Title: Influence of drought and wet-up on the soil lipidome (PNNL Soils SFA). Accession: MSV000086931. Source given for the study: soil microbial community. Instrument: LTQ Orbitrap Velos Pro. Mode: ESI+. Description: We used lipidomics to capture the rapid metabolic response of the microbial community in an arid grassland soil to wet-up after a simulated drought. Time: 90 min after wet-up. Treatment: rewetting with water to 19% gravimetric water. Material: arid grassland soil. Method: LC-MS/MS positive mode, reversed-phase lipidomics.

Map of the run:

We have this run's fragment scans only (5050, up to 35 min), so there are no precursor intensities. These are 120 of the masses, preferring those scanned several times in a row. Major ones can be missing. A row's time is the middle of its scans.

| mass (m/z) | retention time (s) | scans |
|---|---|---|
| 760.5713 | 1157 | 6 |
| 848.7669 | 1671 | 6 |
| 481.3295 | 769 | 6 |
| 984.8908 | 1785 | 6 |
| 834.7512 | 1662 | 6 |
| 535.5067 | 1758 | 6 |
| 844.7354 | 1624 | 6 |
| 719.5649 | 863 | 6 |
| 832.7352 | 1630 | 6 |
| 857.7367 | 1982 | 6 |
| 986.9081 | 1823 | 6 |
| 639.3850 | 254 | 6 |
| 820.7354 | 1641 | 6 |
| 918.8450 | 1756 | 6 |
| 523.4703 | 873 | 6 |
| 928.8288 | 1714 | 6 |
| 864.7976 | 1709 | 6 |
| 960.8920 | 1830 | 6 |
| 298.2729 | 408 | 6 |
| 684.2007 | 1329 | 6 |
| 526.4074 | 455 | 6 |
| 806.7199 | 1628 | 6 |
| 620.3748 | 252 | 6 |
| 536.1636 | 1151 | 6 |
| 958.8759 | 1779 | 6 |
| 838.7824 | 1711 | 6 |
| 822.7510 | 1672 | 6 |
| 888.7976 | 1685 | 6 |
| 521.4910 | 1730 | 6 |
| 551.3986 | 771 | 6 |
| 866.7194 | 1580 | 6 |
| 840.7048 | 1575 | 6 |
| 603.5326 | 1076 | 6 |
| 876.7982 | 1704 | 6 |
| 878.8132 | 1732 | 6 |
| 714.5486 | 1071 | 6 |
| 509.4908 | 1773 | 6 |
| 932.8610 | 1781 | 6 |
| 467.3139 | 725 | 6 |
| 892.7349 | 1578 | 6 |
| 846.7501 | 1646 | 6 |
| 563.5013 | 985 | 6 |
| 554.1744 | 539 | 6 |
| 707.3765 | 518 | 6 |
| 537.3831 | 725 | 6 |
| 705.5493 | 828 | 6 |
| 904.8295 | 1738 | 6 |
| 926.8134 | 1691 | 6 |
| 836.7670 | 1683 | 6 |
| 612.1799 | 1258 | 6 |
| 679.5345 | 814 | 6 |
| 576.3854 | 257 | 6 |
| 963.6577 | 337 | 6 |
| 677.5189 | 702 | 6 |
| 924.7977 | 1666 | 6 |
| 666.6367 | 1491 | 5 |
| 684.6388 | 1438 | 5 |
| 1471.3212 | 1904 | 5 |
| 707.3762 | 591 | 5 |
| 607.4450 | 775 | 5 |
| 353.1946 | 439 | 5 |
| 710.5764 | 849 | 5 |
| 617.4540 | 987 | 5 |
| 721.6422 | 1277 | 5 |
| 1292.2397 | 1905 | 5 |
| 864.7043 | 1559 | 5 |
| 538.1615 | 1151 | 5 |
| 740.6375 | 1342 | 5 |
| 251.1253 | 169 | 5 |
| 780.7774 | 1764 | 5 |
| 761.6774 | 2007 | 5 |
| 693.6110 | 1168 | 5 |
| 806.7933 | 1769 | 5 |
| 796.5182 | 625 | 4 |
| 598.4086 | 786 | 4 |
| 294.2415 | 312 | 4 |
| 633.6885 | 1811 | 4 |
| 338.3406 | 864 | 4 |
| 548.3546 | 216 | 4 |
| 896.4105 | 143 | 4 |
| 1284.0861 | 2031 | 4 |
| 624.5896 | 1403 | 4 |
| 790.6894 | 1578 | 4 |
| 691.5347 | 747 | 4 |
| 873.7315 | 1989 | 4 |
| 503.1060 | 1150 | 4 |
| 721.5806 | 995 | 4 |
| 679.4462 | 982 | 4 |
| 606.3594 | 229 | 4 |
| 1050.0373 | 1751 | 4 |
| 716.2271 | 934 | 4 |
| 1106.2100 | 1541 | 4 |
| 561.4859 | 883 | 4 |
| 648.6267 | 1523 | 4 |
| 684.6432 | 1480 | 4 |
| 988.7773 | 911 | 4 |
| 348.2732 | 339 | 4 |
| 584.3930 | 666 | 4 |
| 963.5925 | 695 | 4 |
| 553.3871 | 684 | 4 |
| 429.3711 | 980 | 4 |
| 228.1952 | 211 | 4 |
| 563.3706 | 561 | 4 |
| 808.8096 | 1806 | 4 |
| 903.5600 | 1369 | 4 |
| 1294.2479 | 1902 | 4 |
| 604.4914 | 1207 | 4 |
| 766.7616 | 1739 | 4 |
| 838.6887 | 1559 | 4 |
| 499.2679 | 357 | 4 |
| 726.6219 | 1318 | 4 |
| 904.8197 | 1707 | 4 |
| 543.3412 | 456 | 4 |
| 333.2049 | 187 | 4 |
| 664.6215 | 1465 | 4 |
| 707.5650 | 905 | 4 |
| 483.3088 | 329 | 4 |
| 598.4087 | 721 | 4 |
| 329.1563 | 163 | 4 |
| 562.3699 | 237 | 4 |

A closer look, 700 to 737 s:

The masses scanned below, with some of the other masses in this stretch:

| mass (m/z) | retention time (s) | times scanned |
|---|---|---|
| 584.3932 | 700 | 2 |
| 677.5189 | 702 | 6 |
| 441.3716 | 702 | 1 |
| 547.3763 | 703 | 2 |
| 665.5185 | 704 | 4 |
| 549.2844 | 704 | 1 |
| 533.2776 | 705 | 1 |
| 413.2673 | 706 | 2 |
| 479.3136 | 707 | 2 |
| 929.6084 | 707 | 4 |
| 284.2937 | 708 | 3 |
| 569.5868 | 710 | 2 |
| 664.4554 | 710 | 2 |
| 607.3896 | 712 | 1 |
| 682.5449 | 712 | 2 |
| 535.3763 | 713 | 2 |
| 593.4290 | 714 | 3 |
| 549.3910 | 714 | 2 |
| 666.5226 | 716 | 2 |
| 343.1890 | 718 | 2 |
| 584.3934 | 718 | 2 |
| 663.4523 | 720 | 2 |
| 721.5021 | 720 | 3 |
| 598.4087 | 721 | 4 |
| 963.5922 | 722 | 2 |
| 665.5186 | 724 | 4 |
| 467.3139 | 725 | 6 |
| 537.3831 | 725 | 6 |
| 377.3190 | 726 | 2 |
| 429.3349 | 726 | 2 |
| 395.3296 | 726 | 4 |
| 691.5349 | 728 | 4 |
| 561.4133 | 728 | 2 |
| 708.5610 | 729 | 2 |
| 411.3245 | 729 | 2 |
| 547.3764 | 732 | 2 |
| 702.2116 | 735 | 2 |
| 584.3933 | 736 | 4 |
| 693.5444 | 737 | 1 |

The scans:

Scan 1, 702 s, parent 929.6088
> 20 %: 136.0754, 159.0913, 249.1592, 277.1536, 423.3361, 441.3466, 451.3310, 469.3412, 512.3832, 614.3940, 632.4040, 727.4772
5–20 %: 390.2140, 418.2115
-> Small ions: 159.0913 C10H11N2+, 136.0754 C8H10NO+. Commonly read as 159.0913 (tryptophan immonium), 136.0754 (tyrosine immonium), though other structures fit.

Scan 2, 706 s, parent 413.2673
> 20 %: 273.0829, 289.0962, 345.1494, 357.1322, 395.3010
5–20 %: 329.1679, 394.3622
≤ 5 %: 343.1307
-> Composition C26H37O4+; not identified further. A better scan would help confirm this. Some main peaks are unassigned, so the spectrum may be mixed.

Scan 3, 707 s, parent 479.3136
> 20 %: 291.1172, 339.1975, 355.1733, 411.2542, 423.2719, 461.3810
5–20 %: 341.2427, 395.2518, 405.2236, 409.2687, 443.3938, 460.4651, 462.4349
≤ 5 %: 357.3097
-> Tentative composition C31H43O4+. A better scan would help confirm this.

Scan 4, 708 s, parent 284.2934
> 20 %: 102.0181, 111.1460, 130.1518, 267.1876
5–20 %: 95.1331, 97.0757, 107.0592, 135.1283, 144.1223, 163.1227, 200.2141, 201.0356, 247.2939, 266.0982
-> Tentative composition C18H38NO+.

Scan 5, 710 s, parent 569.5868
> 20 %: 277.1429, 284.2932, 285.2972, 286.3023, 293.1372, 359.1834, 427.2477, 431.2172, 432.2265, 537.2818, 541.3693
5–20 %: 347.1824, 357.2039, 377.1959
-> The ion at 285.2972 would be the monomer if this is a proton-bound dimer.

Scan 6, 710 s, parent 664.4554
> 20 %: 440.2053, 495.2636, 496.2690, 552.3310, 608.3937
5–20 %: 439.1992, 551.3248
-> Tentative composition C42H64O4P+. The selected precursor is its M+1 isotope peak.

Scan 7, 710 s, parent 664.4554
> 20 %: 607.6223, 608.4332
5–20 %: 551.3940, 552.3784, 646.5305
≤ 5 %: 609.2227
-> Tentative composition C42H64O4P+. The selected precursor is its M+1 isotope peak.

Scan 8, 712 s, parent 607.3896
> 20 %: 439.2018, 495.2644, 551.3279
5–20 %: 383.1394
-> C38H56O4P+; most likely C38H55O4P as [M+H]+. No structure assigned.
Peaks:
  383.1394: C22H24O4P+
  439.2018: C26H32O4P+
  495.2644: C30H40O4P+
  551.3279: C34H48O4P+
Structure candidates for C38H55O4P [M+H]+, most likely first:
  CC(C)(C)c1ccc(OP(=O)(Oc2ccc(C(C)(C)C)cc2C(C)(C)C)Oc2ccc(C(C)(C)C)cc2C(C)(C)C)cc1 (in silico), p=16%
  (2-tert-butylphenyl) bis(2,4-ditert-butylphenyl) phosphate, CC(C)(C)c1ccc(OP(=O)(Oc2ccccc2C(C)(C)C)Oc2ccc(C(C)(C)C)cc2C(C)(C)C)c(C(C)(C)C)c1, p=4%
  none of these, p=80%

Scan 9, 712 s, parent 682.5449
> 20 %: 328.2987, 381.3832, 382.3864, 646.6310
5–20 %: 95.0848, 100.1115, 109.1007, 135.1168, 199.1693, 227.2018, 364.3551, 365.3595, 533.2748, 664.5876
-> Tentative composition C37H72N5O6+. Another ion of the same compound would help confirm this.

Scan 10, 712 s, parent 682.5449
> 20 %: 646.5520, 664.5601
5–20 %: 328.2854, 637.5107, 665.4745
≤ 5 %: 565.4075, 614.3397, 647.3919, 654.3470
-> Tentative composition C37H72N5O6+. Another ion of the same compound would help confirm this. Some main peaks are unassigned, so the spectrum may be mixed.

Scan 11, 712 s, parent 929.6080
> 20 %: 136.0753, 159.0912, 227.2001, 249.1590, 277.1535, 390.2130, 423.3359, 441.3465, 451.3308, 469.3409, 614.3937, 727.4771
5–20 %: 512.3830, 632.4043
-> Small ions: 159.0912 C10H11N2+, 136.0753 C8H10NO+. Commonly read as 159.0912 (tryptophan immonium), 136.0753 (tyrosine immonium), though other structures fit.

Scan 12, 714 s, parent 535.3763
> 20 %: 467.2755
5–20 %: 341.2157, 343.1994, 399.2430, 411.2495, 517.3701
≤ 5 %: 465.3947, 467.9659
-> Tentative composition C35H51O4+. A better scan would help confirm this. Some main peaks are unassigned, so the spectrum may be mixed.

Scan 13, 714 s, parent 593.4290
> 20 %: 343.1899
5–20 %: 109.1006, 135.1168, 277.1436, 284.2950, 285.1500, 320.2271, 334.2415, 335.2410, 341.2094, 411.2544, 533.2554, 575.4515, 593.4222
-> Small ions: 135.1168 C10H15+, 109.1006 C8H13+.

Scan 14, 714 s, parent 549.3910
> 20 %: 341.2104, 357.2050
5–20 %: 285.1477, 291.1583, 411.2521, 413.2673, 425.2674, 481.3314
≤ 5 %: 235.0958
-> Tentative composition C36H53O4+.
Peaks:
  285.1477: C18H21O3+
  291.1583: C17H23O4+
  341.2104: C22H29O3+
  357.2050: C22H29O4+
  411.2521: C26H35O4+
  413.2673: C26H37O4+
  425.2674: C27H37O4+
  481.3314: C31H45O4+

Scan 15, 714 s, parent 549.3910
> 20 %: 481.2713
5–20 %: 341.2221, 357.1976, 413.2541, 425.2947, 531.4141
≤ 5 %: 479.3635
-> Tentative composition C36H53O4+. A better scan would help confirm this. Some main peaks are unassigned, so the spectrum may be mixed.

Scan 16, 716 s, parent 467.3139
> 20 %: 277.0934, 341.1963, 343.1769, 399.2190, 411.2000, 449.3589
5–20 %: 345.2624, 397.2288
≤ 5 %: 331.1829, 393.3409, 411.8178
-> Tentative composition C30H43O4+. A better scan would help confirm this. Some main peaks are unassigned, so the spectrum may be mixed.

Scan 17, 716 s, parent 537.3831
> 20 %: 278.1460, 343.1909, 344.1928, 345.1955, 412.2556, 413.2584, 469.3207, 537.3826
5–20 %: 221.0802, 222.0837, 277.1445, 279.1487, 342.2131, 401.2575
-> Tentative composition C35H51O4+. The selected precursor is its M+2 isotope peak.

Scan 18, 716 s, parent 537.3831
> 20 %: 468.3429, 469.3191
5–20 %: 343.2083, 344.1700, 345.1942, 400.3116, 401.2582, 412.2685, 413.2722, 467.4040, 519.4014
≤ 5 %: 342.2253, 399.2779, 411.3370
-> Tentative composition C35H51O4+. The selected precursor is its M+2 isotope peak.

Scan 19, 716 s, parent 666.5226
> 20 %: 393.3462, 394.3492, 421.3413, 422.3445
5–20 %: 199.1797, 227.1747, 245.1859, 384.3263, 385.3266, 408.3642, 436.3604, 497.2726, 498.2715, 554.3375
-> Tentative composition C37H69N4O6+. The selected precursor is its M+1 isotope peak.

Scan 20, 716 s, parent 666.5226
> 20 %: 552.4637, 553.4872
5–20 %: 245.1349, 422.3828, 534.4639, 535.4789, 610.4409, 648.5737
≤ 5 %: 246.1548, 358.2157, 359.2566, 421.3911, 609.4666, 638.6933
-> Tentative composition C37H69N4O6+. The selected precursor is its M+1 isotope peak.

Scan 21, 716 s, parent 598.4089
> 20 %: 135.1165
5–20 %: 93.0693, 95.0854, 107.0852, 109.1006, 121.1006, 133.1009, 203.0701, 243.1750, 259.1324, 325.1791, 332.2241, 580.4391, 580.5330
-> Tentative formulas, best first: C36H56NO6+, score 0.54. Assuming C36H56NO6+: fragments: 325.1791 C21H25O3+, 259.1324 C16H19O3+, 203.0701 C12H11O3+, 135.1165 C10H15+, 133.1009 C10H13+, 121.1006 C9H13+, 109.1006 C8H13+, 107.0852 C8H11+, 95.0854 C7H11+, 93.0693 C7H9+.

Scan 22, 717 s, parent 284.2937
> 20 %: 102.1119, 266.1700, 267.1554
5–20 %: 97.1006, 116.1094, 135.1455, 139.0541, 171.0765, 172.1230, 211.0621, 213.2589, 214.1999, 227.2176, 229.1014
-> Tentative composition C18H38NO+. Some main peaks are unassigned, so the spectrum may be mixed.

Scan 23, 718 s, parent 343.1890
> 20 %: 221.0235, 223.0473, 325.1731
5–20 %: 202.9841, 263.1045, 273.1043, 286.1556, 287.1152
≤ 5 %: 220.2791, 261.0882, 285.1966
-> Tentative composition C21H27O4+. Possibly formed in the source. Some main peaks are unassigned, so the spectrum may be mixed.

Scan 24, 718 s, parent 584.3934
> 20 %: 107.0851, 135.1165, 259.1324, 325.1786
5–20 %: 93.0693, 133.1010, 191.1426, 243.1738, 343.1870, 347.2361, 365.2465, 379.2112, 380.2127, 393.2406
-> Small ions: 135.1165 C10H15+, 133.1010 C10H13+, 107.0851 C8H11+, 93.0693 C7H9+.

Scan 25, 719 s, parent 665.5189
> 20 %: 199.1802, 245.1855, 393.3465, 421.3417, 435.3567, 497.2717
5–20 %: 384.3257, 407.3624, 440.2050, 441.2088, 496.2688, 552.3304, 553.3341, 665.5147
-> C37H69N4O6+; most likely C37H68N4O6 as [M+H]+. No structure assigned.
Peaks:
  199.1802: C11H23N2O+
  245.1855: C12H25N2O3+
  384.3257: C26H42NO+
  393.3465: C24H45N2O2+
  407.3624: C25H47N2O2+
  421.3417: C25H45N2O3+
  435.3567: C26H47N2O3+
  665.5147: C37H69N4O6+ precursor

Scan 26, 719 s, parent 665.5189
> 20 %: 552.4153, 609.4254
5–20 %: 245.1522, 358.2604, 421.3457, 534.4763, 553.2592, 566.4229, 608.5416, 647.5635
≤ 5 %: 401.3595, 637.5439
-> Tentative composition C37H69N4O6+. A better scan would help confirm this.
Peaks:
  245.1522: C16H21O2+
  534.4763: C36H60N3+
  552.4153: C34H54N3O3+

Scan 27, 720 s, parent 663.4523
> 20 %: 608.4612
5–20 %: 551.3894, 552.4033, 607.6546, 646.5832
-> Composition C42H64O4P+; not identified further. A better scan would help confirm this. Some main peaks are unassigned, so the spectrum may be mixed.

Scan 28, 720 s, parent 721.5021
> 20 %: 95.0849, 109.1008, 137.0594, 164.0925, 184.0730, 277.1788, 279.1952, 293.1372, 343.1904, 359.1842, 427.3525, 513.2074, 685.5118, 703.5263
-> Small ions: 164.0925 C7H10N5+, 109.1008 C8H13+, 95.0849 C7H11+.

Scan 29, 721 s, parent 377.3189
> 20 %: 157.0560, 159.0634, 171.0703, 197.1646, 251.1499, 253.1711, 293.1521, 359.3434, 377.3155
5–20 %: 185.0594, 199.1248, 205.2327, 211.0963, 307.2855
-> Composition C28H41+; not identified further. A better scan would help confirm this. Some main peaks are unassigned, so the spectrum may be mixed.

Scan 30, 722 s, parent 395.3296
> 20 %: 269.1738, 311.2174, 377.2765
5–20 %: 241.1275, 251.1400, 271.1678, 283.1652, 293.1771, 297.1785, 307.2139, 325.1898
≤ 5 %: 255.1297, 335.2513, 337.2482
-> Composition C28H43O+; not identified further. A better scan would help confirm this. Some main peaks are unassigned, so the spectrum may be mixed.

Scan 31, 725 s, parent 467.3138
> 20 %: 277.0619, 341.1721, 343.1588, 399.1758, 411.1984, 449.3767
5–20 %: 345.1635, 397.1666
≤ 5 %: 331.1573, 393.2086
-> Tentative composition C30H43O4+. A better scan would help confirm this. Some main peaks are unassigned, so the spectrum may be mixed.

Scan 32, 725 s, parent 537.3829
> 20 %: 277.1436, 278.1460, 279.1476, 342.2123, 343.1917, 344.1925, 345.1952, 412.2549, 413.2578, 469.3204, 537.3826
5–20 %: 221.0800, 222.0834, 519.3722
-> Tentative composition C35H51O4+. The selected precursor is its M+2 isotope peak.

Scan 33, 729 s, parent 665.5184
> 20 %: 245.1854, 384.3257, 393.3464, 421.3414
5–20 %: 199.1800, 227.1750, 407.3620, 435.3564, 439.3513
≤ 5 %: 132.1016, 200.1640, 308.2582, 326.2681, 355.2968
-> C37H69N4O6+; most likely C37H68N4O6 as [M+H]+. No structure assigned.
Peaks:
  132.1016: C6H14NO2+
  199.1800: C11H23N2O+
  227.1750: C12H23N2O2+
  245.1854: C12H25N2O3+
  308.2582: C19H34NO2+
  326.2681: C19H36NO3+
  384.3257: C26H42NO+
  393.3464: C24H45N2O2+
  407.3620: C25H47N2O2+
  421.3414: C25H45N2O3+
  435.3564: C26H47N2O3+
  439.3513: C25H47N2O4+

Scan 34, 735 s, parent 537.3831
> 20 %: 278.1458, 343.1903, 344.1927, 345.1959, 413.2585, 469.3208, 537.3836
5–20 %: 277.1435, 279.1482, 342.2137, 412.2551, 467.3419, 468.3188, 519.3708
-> Tentative composition C35H51O4+. The selected precursor is its M+2 isotope peak.

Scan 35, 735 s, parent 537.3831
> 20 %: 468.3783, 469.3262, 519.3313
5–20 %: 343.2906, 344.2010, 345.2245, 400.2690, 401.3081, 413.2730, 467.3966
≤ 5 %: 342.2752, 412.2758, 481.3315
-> Tentative composition C35H51O4+. The selected precursor is its M+2 isotope peak.

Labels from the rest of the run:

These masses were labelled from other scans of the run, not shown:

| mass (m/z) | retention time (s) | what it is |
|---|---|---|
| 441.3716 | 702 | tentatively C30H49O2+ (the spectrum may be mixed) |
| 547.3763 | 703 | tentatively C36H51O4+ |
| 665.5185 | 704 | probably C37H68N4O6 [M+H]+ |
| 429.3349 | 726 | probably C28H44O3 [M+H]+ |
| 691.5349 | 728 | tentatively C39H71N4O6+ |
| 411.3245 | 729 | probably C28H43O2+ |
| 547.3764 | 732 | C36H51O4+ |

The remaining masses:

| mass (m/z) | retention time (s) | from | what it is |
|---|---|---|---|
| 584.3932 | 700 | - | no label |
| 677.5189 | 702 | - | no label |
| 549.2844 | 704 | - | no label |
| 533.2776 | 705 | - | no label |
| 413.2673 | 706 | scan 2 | probably C26H37O4+ (the spectrum may be mixed) |
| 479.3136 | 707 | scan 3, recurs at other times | tentatively C31H43O4+ (perhaps background, or a peak's tail) |
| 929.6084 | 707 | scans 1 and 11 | no label |
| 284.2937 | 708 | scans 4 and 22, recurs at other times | tentatively C18H38NO+ (perhaps background, or a peak's tail) |
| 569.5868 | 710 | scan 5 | no label |
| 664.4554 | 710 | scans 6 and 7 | perhaps an isotope peak of C42H64O4P+ |
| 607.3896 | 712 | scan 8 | probably C38H55O4P [M+H]+ |
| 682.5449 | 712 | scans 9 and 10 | tentatively C37H72N5O6+ |
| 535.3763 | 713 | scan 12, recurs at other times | tentatively C35H51O4+ (the spectrum may be mixed) (perhaps background, or a peak's tail) |
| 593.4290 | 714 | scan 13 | no label |
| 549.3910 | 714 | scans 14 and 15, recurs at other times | tentatively C36H53O4+ (perhaps background, or a peak's tail) |
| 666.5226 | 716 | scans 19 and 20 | perhaps an isotope peak of C37H69N4O6+ |
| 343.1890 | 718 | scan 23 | tentatively C21H27O4+ (the spectrum may be mixed) |
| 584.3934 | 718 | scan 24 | no label |
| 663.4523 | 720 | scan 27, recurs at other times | probably C42H64O4P+ (the spectrum may be mixed) (perhaps background, or a peak's tail) |
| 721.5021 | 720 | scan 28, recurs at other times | no label (perhaps background, or a peak's tail) |
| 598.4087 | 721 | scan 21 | no label |
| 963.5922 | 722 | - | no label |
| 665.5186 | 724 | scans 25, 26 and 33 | probably C37H68N4O6 [M+H]+ |
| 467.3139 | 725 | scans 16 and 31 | tentatively C30H43O4+ (the spectrum may be mixed) |
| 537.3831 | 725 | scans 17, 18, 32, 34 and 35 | perhaps an isotope peak of C35H51O4+ |
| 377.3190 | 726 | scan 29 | probably C28H41+ (the spectrum may be mixed) |
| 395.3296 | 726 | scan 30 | probably C28H43O+ (the spectrum may be mixed) |
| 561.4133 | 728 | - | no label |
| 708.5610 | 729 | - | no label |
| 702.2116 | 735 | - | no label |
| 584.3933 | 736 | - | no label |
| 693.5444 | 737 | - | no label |